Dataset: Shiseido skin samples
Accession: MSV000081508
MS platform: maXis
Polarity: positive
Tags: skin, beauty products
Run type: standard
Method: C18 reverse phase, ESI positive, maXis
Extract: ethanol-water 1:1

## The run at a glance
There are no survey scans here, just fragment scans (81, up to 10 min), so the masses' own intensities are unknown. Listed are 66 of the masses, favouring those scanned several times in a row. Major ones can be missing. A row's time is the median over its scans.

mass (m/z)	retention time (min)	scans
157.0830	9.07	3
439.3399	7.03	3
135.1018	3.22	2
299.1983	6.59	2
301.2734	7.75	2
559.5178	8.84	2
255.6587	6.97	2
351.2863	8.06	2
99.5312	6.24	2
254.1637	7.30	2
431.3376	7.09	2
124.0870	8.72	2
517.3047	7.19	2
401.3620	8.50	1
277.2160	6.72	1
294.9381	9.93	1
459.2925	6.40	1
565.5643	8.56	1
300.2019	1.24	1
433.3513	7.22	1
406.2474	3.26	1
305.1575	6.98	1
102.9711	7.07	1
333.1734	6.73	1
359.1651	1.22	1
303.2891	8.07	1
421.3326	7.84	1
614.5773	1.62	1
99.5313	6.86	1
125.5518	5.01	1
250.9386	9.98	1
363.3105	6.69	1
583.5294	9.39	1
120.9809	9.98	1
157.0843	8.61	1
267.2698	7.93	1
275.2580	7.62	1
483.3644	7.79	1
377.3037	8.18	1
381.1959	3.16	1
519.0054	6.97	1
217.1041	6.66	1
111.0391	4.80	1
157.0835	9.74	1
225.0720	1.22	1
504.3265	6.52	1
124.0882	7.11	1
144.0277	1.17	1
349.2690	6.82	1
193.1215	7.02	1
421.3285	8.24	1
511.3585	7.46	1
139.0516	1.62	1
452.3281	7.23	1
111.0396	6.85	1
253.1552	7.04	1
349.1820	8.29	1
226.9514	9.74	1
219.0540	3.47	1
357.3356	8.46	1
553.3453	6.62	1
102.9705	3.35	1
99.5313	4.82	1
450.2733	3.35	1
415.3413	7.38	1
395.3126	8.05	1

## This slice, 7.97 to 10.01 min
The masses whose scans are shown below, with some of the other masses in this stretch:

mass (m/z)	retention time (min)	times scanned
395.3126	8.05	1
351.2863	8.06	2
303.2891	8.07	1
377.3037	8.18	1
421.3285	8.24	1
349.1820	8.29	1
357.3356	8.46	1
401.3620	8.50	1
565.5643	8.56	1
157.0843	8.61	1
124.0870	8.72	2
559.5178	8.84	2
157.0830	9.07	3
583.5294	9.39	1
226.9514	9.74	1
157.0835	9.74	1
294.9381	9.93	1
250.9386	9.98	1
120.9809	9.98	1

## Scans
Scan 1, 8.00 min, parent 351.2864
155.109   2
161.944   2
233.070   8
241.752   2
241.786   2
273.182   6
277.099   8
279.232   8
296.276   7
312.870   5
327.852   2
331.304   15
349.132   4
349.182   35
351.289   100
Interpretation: Best ion formula, uncertain: C20H40NaO3+. This ion alone may not settle the call.

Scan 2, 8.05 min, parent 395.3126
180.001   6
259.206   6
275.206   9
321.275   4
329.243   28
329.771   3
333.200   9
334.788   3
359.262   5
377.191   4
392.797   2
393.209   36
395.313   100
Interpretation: Best ion formula, uncertain: C24H43O4+. A better scan would help confirm this.

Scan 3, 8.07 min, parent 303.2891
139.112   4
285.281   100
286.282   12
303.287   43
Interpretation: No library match. Ranked ion formulas (unconfirmed): C18H39O3+, score 0.90. Top candidate: [M+H]+ of C18H38O3. Under C18H39O3+: assigned product ions: 285.281 C18H37O2+, 139.112 C9H15O+. Precursor loses H2O to 285.281.

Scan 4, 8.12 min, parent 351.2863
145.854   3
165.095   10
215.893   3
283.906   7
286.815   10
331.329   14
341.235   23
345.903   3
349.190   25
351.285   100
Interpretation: The ion is C20H40NaO3+. This ion alone may not settle the call.

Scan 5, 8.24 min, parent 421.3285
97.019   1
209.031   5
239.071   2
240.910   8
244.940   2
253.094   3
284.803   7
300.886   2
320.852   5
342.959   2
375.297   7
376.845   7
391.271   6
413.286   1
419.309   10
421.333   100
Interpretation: Best ion formula, uncertain: C24H46NaO4+. This ion alone may not settle the call.

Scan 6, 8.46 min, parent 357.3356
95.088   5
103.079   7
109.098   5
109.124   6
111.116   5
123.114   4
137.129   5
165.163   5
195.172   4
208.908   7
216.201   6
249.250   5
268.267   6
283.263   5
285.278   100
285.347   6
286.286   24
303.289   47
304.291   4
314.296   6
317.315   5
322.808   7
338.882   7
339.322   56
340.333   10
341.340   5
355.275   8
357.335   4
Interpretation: C22H45O3+; most likely C22H44O3 as [M+H]+. No structure assigned. Estimated probability 0.83. Class: Fatty Acyls.
Fragment ions:
- 111.116: C8H15+
- 165.163: C12H21+
- 283.263: C18H35O2+ (C4H10O lost)
- 285.278: C18H37O2+ (C4H8O lost)
- 303.289: C18H39O3+ (C4H6 lost)
- 339.322: C22H43O2+ (H2O lost)
- 357.335: precursor

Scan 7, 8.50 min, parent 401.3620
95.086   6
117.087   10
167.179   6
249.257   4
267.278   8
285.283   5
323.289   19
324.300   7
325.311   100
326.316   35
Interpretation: Best ion formula, uncertain: C24H49O4+. Estimated probability 0.70.
Ranked candidates for C24H48O4 [M+H]+:
- 2-(2-hydroxypropoxy)propyl octadecanoate, CCCCCCCCCCCCCCCCCC(=O)OCC(C)OCC(C)O, p=0.11
- 4-(2-hydroxyethoxy)butyl octadecanoate, CCCCCCCCCCCCCCCCCC(=O)OCCCCOCCO, p=0.04
- not listed, p=0.85
Fragment ions:
- 95.086: C7H11+
- 167.179: C12H23+
- 325.311: C21H41O2+ (C3H8O2 lost)

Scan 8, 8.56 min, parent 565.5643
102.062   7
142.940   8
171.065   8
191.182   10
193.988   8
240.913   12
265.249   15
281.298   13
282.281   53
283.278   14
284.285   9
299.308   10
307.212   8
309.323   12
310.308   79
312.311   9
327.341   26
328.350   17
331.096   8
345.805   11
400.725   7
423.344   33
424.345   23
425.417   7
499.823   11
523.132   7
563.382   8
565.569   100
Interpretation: The ion is C36H73N2O2+. A better scan would help confirm this.

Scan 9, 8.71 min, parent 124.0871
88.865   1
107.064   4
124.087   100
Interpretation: The ion is C6H10N3+. A better scan would help confirm this.

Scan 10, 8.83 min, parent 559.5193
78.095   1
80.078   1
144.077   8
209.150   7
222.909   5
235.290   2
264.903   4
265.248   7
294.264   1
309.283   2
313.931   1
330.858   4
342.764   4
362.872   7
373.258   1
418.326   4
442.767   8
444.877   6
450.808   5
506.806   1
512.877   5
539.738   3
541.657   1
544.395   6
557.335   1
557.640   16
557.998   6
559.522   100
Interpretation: The ion is C34H68N2NaO2+. This ion alone may not settle the call.

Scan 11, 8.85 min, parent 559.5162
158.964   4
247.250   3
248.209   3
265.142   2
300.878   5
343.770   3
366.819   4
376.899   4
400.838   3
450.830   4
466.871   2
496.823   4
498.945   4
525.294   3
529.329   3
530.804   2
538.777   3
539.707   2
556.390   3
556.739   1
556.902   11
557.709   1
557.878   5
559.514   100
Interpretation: The ion is C34H68N2NaO2+. This ion alone may not settle the call.

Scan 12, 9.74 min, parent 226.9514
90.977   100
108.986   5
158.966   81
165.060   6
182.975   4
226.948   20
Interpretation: Reads as salt cluster ion. Estimated probability 0.97.

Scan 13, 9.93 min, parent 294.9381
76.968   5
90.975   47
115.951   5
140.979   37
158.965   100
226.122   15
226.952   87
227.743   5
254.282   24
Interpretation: Reads as salt cluster ion. Estimated probability 0.97.

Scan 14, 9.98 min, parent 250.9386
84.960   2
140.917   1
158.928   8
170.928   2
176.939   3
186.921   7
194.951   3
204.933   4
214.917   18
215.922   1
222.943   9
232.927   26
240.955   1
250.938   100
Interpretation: Reads as inorganic or metal-containing ion. Estimated probability 0.80.

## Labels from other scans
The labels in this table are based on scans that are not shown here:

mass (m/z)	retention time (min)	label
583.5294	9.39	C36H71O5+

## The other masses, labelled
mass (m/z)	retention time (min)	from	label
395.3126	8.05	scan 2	tentatively C24H43O4+
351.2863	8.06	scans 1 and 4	tentatively C20H40NaO3+
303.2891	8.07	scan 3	unlabelled
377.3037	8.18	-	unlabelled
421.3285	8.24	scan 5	tentatively C24H46NaO4+
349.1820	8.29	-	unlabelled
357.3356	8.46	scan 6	probably C22H44O3 [M+H]+
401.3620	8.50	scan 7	tentatively C24H49O4+
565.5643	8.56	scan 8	probably C36H73N2O2+
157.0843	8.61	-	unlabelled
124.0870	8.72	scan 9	probably C6H10N3+
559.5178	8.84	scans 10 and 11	probably C34H68N2NaO2+
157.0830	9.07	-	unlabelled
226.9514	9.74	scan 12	probably a salt cluster ion
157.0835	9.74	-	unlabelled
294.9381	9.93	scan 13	probably a salt cluster ion
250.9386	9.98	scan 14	probably an inorganic or metal-containing ion
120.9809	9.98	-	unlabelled